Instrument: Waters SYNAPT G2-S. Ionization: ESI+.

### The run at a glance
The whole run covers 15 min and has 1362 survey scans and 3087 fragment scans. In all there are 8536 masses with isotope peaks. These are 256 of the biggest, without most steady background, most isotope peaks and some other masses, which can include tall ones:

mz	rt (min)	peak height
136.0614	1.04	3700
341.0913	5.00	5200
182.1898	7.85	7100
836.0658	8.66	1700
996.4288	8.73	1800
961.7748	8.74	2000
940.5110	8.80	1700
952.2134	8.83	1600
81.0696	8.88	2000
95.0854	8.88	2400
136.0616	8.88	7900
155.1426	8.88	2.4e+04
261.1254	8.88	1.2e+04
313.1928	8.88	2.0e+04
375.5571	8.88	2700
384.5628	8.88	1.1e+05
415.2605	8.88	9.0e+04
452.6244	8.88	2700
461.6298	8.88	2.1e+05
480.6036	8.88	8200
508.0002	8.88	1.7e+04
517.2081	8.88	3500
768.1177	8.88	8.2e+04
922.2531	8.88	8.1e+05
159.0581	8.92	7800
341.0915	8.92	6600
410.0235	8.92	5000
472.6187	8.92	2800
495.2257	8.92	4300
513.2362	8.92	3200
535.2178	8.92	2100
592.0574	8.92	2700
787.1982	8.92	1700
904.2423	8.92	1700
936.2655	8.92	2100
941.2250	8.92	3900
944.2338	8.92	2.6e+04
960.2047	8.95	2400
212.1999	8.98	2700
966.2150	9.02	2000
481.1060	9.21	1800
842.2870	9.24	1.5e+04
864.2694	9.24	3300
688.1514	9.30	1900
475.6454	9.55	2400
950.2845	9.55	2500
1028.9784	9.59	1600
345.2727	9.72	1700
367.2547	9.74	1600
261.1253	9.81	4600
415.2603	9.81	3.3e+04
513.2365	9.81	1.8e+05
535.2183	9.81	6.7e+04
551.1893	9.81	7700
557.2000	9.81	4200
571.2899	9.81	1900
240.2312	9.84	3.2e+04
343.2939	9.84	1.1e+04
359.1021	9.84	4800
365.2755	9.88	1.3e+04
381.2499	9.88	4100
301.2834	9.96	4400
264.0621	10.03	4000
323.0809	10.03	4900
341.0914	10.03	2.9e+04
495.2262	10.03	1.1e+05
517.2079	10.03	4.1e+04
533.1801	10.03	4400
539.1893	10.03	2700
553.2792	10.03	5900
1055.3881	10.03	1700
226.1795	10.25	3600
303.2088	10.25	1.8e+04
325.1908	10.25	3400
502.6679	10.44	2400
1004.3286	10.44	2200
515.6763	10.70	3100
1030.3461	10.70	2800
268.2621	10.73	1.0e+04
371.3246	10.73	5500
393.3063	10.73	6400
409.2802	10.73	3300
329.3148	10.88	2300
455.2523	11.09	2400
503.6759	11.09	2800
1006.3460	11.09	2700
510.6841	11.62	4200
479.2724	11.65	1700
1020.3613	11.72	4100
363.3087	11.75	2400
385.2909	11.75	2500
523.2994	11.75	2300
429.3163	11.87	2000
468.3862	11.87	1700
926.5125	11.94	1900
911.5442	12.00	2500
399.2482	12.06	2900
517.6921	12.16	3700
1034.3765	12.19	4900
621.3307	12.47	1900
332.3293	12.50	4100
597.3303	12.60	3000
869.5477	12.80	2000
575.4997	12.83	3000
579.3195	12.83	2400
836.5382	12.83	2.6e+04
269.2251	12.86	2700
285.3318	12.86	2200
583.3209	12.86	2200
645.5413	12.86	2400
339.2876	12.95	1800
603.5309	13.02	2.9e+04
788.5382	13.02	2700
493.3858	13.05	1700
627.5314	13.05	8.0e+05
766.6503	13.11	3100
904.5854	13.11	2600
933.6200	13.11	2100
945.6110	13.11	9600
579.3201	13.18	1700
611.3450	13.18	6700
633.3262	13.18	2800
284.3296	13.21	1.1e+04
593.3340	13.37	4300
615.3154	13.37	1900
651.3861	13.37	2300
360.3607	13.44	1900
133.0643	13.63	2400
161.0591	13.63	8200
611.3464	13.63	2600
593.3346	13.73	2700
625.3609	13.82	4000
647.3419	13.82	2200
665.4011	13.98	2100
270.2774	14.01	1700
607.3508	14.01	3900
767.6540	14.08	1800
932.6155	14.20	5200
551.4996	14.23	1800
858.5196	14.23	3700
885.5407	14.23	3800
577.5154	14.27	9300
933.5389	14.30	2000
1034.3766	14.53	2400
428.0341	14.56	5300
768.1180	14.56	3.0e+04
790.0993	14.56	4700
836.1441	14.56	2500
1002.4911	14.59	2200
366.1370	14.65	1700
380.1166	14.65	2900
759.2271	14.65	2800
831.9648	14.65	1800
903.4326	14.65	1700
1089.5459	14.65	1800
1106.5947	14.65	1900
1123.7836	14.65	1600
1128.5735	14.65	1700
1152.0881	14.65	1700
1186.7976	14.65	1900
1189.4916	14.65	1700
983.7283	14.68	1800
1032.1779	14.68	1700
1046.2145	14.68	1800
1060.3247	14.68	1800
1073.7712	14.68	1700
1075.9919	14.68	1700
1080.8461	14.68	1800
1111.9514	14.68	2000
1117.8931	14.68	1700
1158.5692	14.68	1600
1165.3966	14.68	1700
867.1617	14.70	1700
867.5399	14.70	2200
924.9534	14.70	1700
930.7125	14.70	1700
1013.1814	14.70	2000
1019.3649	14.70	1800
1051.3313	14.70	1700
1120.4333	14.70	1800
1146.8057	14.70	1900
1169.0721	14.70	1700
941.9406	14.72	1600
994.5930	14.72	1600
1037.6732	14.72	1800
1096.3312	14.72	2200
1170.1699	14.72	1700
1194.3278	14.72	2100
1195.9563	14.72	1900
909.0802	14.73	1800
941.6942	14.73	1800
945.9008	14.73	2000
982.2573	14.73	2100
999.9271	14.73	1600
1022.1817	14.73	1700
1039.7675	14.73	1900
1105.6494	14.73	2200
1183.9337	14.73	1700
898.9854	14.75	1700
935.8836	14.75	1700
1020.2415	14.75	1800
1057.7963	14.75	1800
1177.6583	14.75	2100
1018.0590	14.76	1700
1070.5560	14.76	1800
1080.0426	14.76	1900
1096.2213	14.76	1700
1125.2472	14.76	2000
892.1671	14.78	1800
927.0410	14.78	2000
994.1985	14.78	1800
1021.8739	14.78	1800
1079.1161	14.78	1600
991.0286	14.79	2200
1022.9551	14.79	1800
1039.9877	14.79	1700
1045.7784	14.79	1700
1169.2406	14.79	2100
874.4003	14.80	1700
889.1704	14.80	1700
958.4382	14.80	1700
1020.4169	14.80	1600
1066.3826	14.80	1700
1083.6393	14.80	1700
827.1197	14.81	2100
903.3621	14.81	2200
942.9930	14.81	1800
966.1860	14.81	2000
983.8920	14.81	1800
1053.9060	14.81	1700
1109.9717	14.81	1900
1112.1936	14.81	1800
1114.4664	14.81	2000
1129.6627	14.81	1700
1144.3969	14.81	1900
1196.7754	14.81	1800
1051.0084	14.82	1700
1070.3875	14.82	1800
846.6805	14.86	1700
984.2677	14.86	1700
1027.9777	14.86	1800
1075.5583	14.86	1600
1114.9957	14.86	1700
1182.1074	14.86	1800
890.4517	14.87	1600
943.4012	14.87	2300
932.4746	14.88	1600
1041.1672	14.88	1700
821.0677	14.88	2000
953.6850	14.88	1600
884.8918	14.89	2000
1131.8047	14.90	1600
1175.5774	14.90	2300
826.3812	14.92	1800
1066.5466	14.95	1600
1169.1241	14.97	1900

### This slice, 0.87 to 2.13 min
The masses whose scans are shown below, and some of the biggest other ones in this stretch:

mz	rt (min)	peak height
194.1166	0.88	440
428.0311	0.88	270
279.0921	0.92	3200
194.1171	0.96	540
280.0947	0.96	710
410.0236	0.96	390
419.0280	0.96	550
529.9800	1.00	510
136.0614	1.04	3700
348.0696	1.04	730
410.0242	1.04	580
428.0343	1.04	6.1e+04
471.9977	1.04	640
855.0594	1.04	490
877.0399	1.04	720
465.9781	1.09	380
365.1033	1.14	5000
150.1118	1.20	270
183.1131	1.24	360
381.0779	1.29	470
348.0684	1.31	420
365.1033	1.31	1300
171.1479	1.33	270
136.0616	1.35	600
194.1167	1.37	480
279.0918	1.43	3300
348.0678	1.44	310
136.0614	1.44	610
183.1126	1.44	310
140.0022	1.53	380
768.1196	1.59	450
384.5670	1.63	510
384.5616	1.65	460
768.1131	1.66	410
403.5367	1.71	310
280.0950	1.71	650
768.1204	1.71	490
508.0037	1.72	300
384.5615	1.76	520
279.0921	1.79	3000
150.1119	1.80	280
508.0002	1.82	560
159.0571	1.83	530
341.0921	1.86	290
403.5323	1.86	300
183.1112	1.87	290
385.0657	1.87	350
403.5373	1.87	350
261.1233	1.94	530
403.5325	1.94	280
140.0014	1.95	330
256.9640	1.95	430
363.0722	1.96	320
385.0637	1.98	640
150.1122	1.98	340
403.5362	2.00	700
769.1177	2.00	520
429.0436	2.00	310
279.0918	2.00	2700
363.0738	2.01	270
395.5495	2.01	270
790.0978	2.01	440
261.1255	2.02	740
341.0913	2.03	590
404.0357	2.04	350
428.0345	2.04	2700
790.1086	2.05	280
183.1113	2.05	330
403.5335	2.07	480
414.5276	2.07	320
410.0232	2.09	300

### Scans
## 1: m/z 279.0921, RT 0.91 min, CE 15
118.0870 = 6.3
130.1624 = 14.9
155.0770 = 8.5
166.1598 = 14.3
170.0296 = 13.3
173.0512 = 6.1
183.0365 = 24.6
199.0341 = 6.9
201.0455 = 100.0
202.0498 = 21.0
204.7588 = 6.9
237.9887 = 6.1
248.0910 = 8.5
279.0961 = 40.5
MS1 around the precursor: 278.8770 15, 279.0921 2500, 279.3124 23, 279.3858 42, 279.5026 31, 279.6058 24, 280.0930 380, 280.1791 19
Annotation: C18H16OP+; most likely C18H15OP as [M+H]+. No structure assigned. Confidence 0.93. Class: Benzene and substituted derivatives. This scan alone may not settle the call.
Peak assignments: m/z 201.0455 C12H10OP+
Ranked candidates for C18H15OP [M+H]+: Triphenylphosphine oxide, O=P(c1ccccc1)(c1ccccc1)c1ccccc1, p=0.10 | none of these, p=0.90

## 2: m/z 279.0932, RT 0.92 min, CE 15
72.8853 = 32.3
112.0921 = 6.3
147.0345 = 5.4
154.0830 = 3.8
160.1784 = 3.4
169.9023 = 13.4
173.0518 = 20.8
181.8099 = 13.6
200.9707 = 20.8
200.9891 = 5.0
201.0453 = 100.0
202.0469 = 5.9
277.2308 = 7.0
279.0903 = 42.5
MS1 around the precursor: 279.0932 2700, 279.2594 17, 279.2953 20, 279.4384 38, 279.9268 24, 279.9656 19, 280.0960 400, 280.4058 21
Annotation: [M+H]+ of C18H15OP, probably Triphenylphosphine oxide, O=P(c1ccccc1)(c1ccccc1)c1ccccc1. Confidence 0.84. Class: Benzene and substituted derivatives.
Peak assignments: m/z 279.0903 precursor | m/z 201.0453 C12H10OP+ from *P(=O)(c1ccccc1)c1ccccc1
Ranked candidates for C18H15OP [M+H]+: Triphenylphosphine oxide, O=P(c1ccccc1)(c1ccccc1)c1ccccc1, p=0.84 | 2-diphenylphosphanylphenol, Oc1ccccc1P(c1ccccc1)c1ccccc1, p=0.03 | none of these, p=0.13

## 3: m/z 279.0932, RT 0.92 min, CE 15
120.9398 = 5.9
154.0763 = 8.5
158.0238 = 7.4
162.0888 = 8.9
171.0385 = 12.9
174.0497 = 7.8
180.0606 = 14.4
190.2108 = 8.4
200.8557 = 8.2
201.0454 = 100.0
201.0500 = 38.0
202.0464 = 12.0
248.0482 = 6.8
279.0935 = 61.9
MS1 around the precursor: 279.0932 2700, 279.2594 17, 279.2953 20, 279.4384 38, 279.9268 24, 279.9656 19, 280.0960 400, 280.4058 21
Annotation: [M+H]+ of C18H15OP: Triphenylphosphine oxide, O=P(c1ccccc1)(c1ccccc1)c1ccccc1, or an isomer much like it. This scan alone may not settle the call. Confidence 0.93.
Peak assignments: m/z 279.0935 precursor | m/z 201.0454 C12H10OP+
Ranked candidates for C18H15OP [M+H]+: Triphenylphosphine oxide, O=P(c1ccccc1)(c1ccccc1)c1ccccc1, p=0.45 | none of these, p=0.55

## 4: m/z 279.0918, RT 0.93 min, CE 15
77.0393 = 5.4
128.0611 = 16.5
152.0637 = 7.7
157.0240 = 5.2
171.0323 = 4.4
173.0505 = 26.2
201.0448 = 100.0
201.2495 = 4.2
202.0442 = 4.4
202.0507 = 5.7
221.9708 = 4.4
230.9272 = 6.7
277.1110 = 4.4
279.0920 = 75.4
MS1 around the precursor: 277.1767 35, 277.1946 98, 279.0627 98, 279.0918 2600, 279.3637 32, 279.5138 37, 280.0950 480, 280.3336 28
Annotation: [M+H]+ of C18H15OP, probably Triphenylphosphine oxide, O=P(c1ccccc1)(c1ccccc1)c1ccccc1. Confidence 0.72. Class: Benzene and substituted derivatives.
Peak assignments: m/z 279.0920 precursor | m/z 201.0448 C12H10OP+ from *P(=O)(c1ccccc1)c1ccccc1
Ranked candidates for C18H15OP [M+H]+: Triphenylphosphine oxide, O=P(c1ccccc1)(c1ccccc1)c1ccccc1, p=0.72 | none of these, p=0.28

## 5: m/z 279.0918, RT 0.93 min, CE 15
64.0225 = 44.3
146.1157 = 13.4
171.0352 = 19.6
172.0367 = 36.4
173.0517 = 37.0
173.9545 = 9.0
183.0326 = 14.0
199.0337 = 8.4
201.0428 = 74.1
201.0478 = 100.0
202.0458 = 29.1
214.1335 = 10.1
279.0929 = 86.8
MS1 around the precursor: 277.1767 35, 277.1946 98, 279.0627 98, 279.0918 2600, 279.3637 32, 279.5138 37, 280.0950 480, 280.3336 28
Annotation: Ion formula C18H16OP+; adduct and structure open. This scan alone may not settle the call.

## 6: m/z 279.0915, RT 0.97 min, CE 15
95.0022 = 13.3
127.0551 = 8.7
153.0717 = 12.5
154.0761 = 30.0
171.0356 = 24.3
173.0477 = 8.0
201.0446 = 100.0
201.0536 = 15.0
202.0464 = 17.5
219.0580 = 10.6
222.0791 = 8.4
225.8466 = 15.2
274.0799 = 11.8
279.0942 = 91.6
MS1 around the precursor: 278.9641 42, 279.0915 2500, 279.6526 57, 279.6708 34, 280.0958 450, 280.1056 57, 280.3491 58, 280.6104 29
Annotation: [M+H]+ of C18H15OP; best candidate, uncertain: Triphenylphosphine oxide, O=P(c1ccccc1)(c1ccccc1)c1ccccc1. Confidence 0.67. Class: Benzene and substituted derivatives.
Peak assignments: m/z 279.0942 precursor | m/z 201.0446 C12H10OP+
Ranked candidates for C18H15OP [M+H]+: Triphenylphosphine oxide, O=P(c1ccccc1)(c1ccccc1)c1ccccc1, p=0.67 | none of these, p=0.33

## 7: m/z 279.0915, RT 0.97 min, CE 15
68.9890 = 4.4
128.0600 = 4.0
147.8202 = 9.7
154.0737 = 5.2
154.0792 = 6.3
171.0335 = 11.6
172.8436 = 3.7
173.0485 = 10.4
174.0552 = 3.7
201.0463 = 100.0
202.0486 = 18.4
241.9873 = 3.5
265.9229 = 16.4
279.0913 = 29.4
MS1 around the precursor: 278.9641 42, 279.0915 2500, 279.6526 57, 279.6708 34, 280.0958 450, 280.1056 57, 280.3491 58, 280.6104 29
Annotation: C18H16OP+; most likely C18H15OP as [M+H]+. No structure assigned. Confidence 0.93. Class: Benzene and substituted derivatives. This scan alone may not settle the call.
Peak assignments: m/z 279.0913 precursor | m/z 201.0463 C12H10OP+
Ranked candidates for C18H15OP [M+H]+: Triphenylphosphine oxide, O=P(c1ccccc1)(c1ccccc1)c1ccccc1, p=0.10 | none of these, p=0.90

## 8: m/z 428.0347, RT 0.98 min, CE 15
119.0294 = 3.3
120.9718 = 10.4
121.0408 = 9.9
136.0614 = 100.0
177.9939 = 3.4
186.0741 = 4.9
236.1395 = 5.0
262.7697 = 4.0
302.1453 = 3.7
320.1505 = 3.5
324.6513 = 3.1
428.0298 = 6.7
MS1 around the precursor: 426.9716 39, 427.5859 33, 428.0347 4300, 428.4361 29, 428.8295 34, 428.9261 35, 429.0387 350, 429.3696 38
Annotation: [M+H]+ of C10H15N5O10P2; probably Adenosine 3',5'-diphosphate, Nc1ncnc2c1ncn2C1OC(COP(=O)(O)O)C(OP(=O)(O)O)C1O or a near isomer. Confidence 0.75.
Ranked candidates for C10H15N5O10P2 [M+H]+: Adenosine 3',5'-diphosphate, Nc1ncnc2c1ncn2C1OC(COP(=O)(O)O)C(OP(=O)(O)O)C1O, p=0.07 | Adenosine 5'-diphosphate, Nc1ncnc2c1ncn2C1OC(COP(=O)(O)OP(=O)(O)O)C(O)C1O, p=0.07 | adenosine-2'-5'-diphosphate, Nc1ncnc2c1ncn2C1OC(COP(=O)(O)O)C(O)C1OP(=O)(O)O, p=0.07 | none of these, p=0.79

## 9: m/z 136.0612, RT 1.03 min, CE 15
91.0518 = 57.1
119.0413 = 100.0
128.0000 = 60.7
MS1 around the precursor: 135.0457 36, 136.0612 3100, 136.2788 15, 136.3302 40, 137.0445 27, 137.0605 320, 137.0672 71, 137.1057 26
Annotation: Comes out with scan 8, whose fragments include this mass, so it may be a piece formed before the scan. Going by this scan only: Tentative composition C5H6N5+. Some main peaks are unassigned, so the spectrum may be mixed.

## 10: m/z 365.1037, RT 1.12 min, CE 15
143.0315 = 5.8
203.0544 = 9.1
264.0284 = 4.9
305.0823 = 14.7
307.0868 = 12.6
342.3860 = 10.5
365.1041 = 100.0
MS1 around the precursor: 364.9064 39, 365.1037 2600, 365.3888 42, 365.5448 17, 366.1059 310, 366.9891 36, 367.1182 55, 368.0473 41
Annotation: Tentative composition C12H22NaO11+. Confidence 0.68.
Peak assignments: m/z 365.1041 precursor | m/z 305.0823 C10H18NaO9+ | m/z 203.0544 C8H11O6+

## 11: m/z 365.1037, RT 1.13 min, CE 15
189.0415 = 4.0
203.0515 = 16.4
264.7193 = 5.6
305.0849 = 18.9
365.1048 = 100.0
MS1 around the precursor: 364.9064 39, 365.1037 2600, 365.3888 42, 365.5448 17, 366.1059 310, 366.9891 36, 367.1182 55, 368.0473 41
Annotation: C12H22NaO11+; most likely C12H22O11 as [M+Na]+. No structure assigned. Confidence 0.76. Class: Organooxygen compounds.
Peak assignments: m/z 365.1048 precursor | m/z 203.0515 C6H12NaO6+
Ranked candidates for C12H22O11 [M+Na]+: Melibiose, OCC1OC(OCC2OC(O)C(O)C(O)C2O)C(O)C(O)C1O, p=0.17 | none of these, p=0.83

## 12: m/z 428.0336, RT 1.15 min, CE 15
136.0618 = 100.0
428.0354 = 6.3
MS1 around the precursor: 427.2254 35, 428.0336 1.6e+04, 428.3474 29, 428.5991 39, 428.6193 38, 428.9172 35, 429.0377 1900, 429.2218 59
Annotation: [M+H]+ of C10H15N5O10P2; best candidate, uncertain: Adenosine 5'-diphosphate, Nc1ncnc2c1ncn2C1OC(COP(=O)(O)OP(=O)(O)O)C(O)C1O. Confidence 0.68. Class: Purine nucleotides.
Ranked candidates for C10H15N5O10P2 [M+H]+: Adenosine 5'-diphosphate, Nc1ncnc2c1ncn2C1OC(COP(=O)(O)OP(=O)(O)O)C(O)C1O, p=0.68 | Adenosine 3',5'-diphosphate, Nc1ncnc2c1ncn2C1OC(COP(=O)(O)O)C(OP(=O)(O)O)C1O, p=0.05 | none of these, p=0.27

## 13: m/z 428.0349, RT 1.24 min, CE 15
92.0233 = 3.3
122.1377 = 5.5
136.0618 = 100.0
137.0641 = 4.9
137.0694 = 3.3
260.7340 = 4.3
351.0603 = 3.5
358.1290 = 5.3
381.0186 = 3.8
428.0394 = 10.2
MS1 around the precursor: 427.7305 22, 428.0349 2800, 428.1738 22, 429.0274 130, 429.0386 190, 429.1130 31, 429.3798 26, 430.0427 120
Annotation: Ion formula C10H16N5O10P2+; adduct and structure open. Confidence 0.95. Class: Purine nucleotides.
Ranked candidates for C10H15N5O10P2 [M+H]+: Adenosine 5'-diphosphate, Nc1ncnc2c1ncn2C1OC(COP(=O)(O)OP(=O)(O)O)C(O)C1O, p=0.25 | Adenosine 3',5'-diphosphate, Nc1ncnc2c1ncn2C1OC(COP(=O)(O)O)C(OP(=O)(O)O)C1O, p=0.04 | none of these, p=0.71

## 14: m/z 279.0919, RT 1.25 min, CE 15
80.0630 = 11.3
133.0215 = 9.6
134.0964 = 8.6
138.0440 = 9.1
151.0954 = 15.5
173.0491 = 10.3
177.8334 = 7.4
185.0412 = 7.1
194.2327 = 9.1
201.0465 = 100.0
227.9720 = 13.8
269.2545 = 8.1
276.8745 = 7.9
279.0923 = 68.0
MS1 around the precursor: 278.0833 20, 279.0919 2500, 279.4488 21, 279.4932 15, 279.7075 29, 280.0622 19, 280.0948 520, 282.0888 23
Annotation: [M+H]+ of C18H15OP; best candidate, uncertain: Triphenylphosphine oxide, O=P(c1ccccc1)(c1ccccc1)c1ccccc1. Confidence 0.61. Class: Benzene and substituted derivatives.
Peak assignments: m/z 279.0923 precursor | m/z 201.0465 C12H10OP+
Ranked candidates for C18H15OP [M+H]+: Triphenylphosphine oxide, O=P(c1ccccc1)(c1ccccc1)c1ccccc1, p=0.61 | none of these, p=0.39

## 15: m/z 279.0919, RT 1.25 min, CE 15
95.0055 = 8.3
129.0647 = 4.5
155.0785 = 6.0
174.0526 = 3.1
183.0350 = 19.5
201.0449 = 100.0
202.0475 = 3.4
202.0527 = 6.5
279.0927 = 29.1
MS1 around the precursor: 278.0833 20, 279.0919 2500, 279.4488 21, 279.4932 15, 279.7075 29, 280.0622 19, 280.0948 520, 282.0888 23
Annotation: [M+H]+ of C18H15OP; best candidate, uncertain: Triphenylphosphine oxide, O=P(c1ccccc1)(c1ccccc1)c1ccccc1. Confidence 0.69. Class: Benzene and substituted derivatives.
Peak assignments: m/z 279.0927 precursor | m/z 201.0449 C12H10OP+
Ranked candidates for C18H15OP [M+H]+: Triphenylphosphine oxide, O=P(c1ccccc1)(c1ccccc1)c1ccccc1, p=0.69 | none of these, p=0.31

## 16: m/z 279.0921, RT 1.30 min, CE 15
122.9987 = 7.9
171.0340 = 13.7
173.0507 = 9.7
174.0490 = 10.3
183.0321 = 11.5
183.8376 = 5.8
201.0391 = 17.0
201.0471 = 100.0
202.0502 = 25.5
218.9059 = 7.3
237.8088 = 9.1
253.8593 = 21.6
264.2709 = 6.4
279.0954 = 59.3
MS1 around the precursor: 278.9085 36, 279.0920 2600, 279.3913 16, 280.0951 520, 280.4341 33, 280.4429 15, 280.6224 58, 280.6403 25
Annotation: C18H16OP+; most likely C18H15OP as [M+H]+. No structure assigned. Confidence 0.93. Class: Benzene and substituted derivatives. This scan alone may not settle the call.
Peak assignments: m/z 279.0954 precursor | m/z 201.0471 C12H10OP+ | m/z 122.9987 C6H4OP+
Ranked candidates for C18H15OP [M+H]+: Triphenylphosphine oxide, O=P(c1ccccc1)(c1ccccc1)c1ccccc1, p=0.10 | none of these, p=0.90

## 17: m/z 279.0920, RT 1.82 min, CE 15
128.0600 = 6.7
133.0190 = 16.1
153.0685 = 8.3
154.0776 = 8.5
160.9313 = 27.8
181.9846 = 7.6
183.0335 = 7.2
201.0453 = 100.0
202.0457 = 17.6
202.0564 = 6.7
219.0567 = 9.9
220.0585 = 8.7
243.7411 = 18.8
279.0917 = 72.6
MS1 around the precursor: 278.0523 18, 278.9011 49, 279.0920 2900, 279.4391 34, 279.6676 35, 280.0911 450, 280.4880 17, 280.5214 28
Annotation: [M+H]+ of C18H15OP, probably Triphenylphosphine oxide, O=P(c1ccccc1)(c1ccccc1)c1ccccc1. Confidence 0.84. Class: Benzene and substituted derivatives.
Peak assignments: m/z 279.0917 precursor | m/z 201.0453 C12H10OP+ from *P(=O)(c1ccccc1)c1ccccc1
Ranked candidates for C18H15OP [M+H]+: Triphenylphosphine oxide, O=P(c1ccccc1)(c1ccccc1)c1ccccc1, p=0.84 | none of these, p=0.16

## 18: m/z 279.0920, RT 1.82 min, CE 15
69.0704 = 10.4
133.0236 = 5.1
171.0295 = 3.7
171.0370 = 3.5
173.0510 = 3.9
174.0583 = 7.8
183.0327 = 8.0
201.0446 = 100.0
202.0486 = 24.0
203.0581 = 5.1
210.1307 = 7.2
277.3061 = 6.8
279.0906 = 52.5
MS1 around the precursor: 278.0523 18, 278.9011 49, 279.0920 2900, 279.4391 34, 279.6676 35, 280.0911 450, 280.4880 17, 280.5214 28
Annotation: C18H16OP+; most likely C18H15OP as [M+H]+. No structure assigned. Confidence 0.93. Class: Benzene and substituted derivatives. This scan alone may not settle the call.
Peak assignments: m/z 279.0906 precursor | m/z 201.0446 C12H10OP+
Ranked candidates for C18H15OP [M+H]+: Triphenylphosphine oxide, O=P(c1ccccc1)(c1ccccc1)c1ccccc1, p=0.10 | none of these, p=0.90

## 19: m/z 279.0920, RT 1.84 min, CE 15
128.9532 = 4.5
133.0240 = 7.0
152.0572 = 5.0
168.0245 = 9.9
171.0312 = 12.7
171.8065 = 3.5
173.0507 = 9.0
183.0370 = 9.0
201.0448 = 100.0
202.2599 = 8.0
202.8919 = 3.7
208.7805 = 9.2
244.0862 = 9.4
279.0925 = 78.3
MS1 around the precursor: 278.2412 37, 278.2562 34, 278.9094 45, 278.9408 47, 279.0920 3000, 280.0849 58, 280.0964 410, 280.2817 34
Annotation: [M+H]+ of C18H15OP, probably Triphenylphosphine oxide, O=P(c1ccccc1)(c1ccccc1)c1ccccc1. Confidence 0.71. Class: Benzene and substituted derivatives.
Peak assignments: m/z 279.0925 precursor | m/z 201.0448 C12H10OP+ from *P(=O)(c1ccccc1)c1ccccc1
Ranked candidates for C18H15OP [M+H]+: Triphenylphosphine oxide, O=P(c1ccccc1)(c1ccccc1)c1ccccc1, p=0.71 | none of these, p=0.29

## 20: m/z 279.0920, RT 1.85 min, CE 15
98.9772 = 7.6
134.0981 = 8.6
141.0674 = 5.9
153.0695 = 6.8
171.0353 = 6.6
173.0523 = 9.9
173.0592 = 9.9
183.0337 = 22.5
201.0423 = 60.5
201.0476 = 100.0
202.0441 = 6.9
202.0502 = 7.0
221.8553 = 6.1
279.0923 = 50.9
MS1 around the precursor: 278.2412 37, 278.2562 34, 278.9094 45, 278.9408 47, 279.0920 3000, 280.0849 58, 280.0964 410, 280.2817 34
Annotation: C18H16OP+; most likely C18H15OP as [M+H]+. No structure assigned. Confidence 0.93. Class: Benzene and substituted derivatives. This scan alone may not settle the call.
Peak assignments: m/z 279.0923 precursor | m/z 201.0476 C12H10OP+
Ranked candidates for C18H15OP [M+H]+: Triphenylphosphine oxide, O=P(c1ccccc1)(c1ccccc1)c1ccccc1, p=0.10 | none of these, p=0.90

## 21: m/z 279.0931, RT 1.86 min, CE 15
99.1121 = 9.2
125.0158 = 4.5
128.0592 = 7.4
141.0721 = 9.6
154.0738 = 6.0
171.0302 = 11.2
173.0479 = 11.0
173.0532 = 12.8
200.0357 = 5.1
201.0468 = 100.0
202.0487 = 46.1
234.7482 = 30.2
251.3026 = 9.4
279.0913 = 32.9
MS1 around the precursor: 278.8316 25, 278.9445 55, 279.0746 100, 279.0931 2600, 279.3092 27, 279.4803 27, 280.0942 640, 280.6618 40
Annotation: Ion formula C18H16OP+; adduct and structure open. This scan alone may not settle the call.

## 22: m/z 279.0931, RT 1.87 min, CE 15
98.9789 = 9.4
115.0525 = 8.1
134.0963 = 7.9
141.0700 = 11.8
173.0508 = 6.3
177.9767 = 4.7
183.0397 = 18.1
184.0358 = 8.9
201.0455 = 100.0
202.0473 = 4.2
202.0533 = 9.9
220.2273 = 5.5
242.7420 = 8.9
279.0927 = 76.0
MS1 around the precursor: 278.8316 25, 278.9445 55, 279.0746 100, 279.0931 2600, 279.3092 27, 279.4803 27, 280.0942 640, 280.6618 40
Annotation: [M+H]+ of C18H15OP, probably Triphenylphosphine oxide, O=P(c1ccccc1)(c1ccccc1)c1ccccc1. Confidence 0.84. Class: Benzene and substituted derivatives.
Peak assignments: m/z 279.0927 precursor | m/z 201.0455 C12H10OP+ from *P(=O)(c1ccccc1)c1ccccc1
Ranked candidates for C18H15OP [M+H]+: Triphenylphosphine oxide, O=P(c1ccccc1)(c1ccccc1)c1ccccc1, p=0.84 | none of these, p=0.16

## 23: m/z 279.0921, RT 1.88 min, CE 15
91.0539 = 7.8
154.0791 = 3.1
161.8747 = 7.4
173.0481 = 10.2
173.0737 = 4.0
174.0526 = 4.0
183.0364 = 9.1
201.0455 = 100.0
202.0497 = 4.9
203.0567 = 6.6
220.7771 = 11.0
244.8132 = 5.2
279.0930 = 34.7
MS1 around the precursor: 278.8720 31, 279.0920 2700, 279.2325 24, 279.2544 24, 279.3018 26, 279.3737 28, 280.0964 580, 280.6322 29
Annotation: [M+H]+ of C18H15OP, probably Triphenylphosphine oxide, O=P(c1ccccc1)(c1ccccc1)c1ccccc1. Confidence 0.89. Class: Benzene and substituted derivatives.
Peak assignments: m/z 279.0930 precursor | m/z 201.0455 C12H10OP+ from *P(=O)(c1ccccc1)c1ccccc1
Ranked candidates for C18H15OP [M+H]+: Triphenylphosphine oxide, O=P(c1ccccc1)(c1ccccc1)c1ccccc1, p=0.89 | 2-diphenylphosphanylphenol, Oc1ccccc1P(c1ccccc1)c1ccccc1, p=0.04 | none of these, p=0.07

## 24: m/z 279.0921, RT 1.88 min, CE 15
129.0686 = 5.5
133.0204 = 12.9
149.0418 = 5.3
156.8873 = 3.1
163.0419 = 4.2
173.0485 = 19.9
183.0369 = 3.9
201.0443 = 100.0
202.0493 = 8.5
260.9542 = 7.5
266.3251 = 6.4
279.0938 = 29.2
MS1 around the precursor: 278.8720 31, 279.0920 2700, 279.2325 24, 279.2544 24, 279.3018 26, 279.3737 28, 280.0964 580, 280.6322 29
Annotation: [M+H]+ of C18H15OP, probably Triphenylphosphine oxide, O=P(c1ccccc1)(c1ccccc1)c1ccccc1. Confidence 0.72. Class: Benzene and substituted derivatives.
Peak assignments: m/z 279.0938 precursor | m/z 201.0443 C12H10OP+ from *P(=O)(c1ccccc1)c1ccccc1
Ranked candidates for C18H15OP [M+H]+: Triphenylphosphine oxide, O=P(c1ccccc1)(c1ccccc1)c1ccccc1, p=0.72 | none of these, p=0.28

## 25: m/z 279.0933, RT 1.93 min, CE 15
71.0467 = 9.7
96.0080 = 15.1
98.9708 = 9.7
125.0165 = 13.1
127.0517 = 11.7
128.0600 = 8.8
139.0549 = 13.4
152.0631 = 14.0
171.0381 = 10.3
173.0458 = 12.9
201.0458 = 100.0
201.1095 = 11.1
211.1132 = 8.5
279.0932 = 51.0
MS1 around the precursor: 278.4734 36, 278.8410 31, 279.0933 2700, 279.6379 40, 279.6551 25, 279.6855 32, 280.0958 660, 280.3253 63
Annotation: [M+H]+ of C18H15OP, probably Triphenylphosphine oxide, O=P(c1ccccc1)(c1ccccc1)c1ccccc1.

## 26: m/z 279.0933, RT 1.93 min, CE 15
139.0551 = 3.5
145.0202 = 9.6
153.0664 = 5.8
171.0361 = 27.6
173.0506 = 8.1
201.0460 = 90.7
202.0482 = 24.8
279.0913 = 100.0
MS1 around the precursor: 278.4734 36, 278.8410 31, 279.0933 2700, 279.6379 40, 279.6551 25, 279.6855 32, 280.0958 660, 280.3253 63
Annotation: [M+H]+ of C18H15OP, probably Triphenylphosphine oxide, O=P(c1ccccc1)(c1ccccc1)c1ccccc1. Confidence 0.71. Class: Benzene and substituted derivatives.
Peak assignments: m/z 279.0913 precursor | m/z 201.0460 C12H10OP+ from *P(=O)(c1ccccc1)c1ccccc1
Ranked candidates for C18H15OP [M+H]+: Triphenylphosphine oxide, O=P(c1ccccc1)(c1ccccc1)c1ccccc1, p=0.71 | none of these, p=0.29

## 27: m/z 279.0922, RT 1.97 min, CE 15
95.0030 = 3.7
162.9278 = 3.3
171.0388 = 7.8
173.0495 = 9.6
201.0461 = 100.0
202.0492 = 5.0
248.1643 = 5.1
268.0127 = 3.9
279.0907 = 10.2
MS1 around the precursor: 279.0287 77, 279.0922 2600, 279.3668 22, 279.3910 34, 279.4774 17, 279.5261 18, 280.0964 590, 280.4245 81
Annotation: [M+H]+ of C18H15OP; best candidate, uncertain: Triphenylphosphine oxide, O=P(c1ccccc1)(c1ccccc1)c1ccccc1. Confidence 0.70. Class: Benzene and substituted derivatives.
Peak assignments: m/z 279.0907 precursor | m/z 201.0461 C12H10OP+
Ranked candidates for C18H15OP [M+H]+: Triphenylphosphine oxide, O=P(c1ccccc1)(c1ccccc1)c1ccccc1, p=0.70 | 5-phenyl-8,9-dihydrobenzo[b]phosphindole 5-oxide, O=P1(c2ccccc2)C2=C(CCC=C2)c2ccccc21, p=0.03 | none of these, p=0.27

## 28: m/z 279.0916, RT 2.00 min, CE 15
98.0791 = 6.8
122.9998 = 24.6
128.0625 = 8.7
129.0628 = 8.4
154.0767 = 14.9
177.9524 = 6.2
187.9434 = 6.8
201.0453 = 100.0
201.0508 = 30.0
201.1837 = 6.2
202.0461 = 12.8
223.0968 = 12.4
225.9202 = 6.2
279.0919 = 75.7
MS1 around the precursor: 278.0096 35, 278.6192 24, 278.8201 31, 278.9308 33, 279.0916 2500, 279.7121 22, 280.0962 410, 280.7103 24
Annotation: [M+H]+ of C18H15OP, probably Triphenylphosphine oxide, O=P(c1ccccc1)(c1ccccc1)c1ccccc1. Confidence 0.84. Class: Benzene and substituted derivatives.
Peak assignments: m/z 279.0919 precursor | m/z 201.0453 C12H10OP+ from *P(=O)(c1ccccc1)c1ccccc1 | m/z 122.9998 C6H4OP+
Ranked candidates for C18H15OP [M+H]+: Triphenylphosphine oxide, O=P(c1ccccc1)(c1ccccc1)c1ccccc1, p=0.84 | none of these, p=0.16

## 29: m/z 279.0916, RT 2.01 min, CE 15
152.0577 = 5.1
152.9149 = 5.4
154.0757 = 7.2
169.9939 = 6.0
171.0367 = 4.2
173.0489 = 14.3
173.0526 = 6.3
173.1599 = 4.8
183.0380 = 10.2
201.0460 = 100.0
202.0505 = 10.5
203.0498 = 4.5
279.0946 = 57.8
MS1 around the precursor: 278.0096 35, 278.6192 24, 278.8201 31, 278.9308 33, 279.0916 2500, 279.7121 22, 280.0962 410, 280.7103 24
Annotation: Losses from the precursor: C6H6 to 201.0460. Formula candidates: C10H20N2O3PS+ 0.11. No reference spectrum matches.

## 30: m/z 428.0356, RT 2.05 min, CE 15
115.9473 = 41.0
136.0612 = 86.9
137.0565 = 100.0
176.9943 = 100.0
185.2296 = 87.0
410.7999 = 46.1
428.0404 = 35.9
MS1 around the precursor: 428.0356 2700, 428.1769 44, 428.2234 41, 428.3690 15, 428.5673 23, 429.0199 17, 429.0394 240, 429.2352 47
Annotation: Tentative composition C10H16N5O10P2+. Confidence 0.51.
Ranked candidates for C10H15N5O10P2 [M+H]+: adenosine-2'-5'-diphosphate, Nc1ncnc2c1ncn2C1OC(COP(=O)(O)O)C(O)C1OP(=O)(O)O, p=0.20 | none of these, p=0.80

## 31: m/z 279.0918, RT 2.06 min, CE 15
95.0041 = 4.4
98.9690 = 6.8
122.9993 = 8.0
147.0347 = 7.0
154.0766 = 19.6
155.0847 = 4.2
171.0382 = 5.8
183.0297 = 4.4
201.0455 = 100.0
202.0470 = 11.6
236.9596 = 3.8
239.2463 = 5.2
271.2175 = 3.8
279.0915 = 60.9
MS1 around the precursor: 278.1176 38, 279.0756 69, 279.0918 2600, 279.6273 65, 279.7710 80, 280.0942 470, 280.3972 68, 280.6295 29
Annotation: [M+H]+ of C18H15OP; best candidate, uncertain: Triphenylphosphine oxide, O=P(c1ccccc1)(c1ccccc1)c1ccccc1. Confidence 0.69. Class: Benzene and substituted derivatives.
Peak assignments: m/z 279.0915 precursor | m/z 201.0455 C12H10OP+ | m/z 122.9993 C6H4OP+
Ranked candidates for C18H15OP [M+H]+: Triphenylphosphine oxide, O=P(c1ccccc1)(c1ccccc1)c1ccccc1, p=0.69 | none of these, p=0.31

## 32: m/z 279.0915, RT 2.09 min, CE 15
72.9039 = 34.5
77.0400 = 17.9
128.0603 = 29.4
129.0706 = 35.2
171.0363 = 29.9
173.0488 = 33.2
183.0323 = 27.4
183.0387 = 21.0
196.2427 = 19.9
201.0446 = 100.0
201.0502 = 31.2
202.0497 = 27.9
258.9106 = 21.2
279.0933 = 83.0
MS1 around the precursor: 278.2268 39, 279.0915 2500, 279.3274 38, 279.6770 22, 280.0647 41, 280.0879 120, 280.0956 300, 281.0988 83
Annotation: [M+H]+ of C18H15OP: Triphenylphosphine oxide, O=P(c1ccccc1)(c1ccccc1)c1ccccc1.

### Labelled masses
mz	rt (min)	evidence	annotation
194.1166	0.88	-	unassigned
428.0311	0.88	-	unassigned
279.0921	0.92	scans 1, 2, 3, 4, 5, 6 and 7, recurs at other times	likely Triphenylphosphine oxide, C18H15OP [M+H]+, usually a lab contaminant (perhaps background, or a peak's tail)
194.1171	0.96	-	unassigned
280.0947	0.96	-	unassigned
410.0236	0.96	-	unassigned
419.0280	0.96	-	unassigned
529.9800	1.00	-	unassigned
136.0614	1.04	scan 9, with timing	C5H6N5+, probably an in-source fragment of the molecule that gives 428.0343 (likely Adenosine 3',5'-diphosphate or an isomer)
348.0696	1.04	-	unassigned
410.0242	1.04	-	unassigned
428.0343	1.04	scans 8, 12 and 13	likely Adenosine 3',5'-diphosphate or an isomer, C10H15N5O10P2 [M+H]+
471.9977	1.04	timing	probably [M+2Na-H]+ of the molecule that gives 428.0343 (likely Adenosine 3',5'-diphosphate or an isomer)
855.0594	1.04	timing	probably [2M+H]+ of the molecule that gives 428.0343 (likely Adenosine 3',5'-diphosphate or an isomer)
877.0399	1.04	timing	probably [2M+Na]+ of the molecule that gives 428.0343 (likely Adenosine 3',5'-diphosphate or an isomer)
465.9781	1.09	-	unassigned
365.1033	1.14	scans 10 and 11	probably C12H22O11 [M+Na]+
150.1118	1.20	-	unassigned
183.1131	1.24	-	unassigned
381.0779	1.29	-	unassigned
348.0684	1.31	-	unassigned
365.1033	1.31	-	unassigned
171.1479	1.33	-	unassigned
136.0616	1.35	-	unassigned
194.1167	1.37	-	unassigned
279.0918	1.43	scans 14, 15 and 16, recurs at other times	tentatively Triphenylphosphine oxide, C18H15OP [M+H]+, usually a lab contaminant (perhaps background, or a peak's tail)
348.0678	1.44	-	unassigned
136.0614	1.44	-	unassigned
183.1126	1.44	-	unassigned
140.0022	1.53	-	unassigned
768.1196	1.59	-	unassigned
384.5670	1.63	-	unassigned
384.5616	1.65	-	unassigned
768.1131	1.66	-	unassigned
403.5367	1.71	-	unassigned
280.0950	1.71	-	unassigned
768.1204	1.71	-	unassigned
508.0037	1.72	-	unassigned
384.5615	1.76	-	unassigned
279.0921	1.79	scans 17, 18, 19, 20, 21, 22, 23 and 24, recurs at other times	likely Triphenylphosphine oxide, C18H15OP [M+H]+, usually a lab contaminant (perhaps background, or a peak's tail)
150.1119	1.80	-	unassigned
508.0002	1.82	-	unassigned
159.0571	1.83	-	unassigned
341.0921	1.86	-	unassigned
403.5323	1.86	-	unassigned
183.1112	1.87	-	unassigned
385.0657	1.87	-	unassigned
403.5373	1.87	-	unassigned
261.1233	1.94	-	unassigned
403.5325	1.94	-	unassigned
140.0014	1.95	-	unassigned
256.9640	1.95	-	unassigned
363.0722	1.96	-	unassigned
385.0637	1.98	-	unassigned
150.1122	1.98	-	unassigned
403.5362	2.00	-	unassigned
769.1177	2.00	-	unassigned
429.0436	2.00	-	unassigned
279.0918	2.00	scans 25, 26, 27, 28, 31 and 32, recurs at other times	likely Triphenylphosphine oxide, C18H15OP [M+H]+, usually a lab contaminant (perhaps background, or a peak's tail)
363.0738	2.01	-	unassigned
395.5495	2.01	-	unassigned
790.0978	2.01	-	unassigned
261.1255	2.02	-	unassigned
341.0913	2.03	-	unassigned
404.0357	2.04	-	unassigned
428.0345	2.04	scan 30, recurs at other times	tentatively C10H16N5O10P2+ (perhaps background, or a peak's tail)
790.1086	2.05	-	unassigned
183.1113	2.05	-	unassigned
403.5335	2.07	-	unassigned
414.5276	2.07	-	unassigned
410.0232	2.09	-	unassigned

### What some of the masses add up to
- At 1.04 min, 5 masses probably come from one molecule, likely Adenosine 3',5'-diphosphate or an isomer (C10H15N5O10P2): 428.0343 [M+H]+, 471.9977 [M+2Na-H]+, 855.0594 [2M+H]+, 877.0399 [2M+Na]+ and 136.0614 fragment.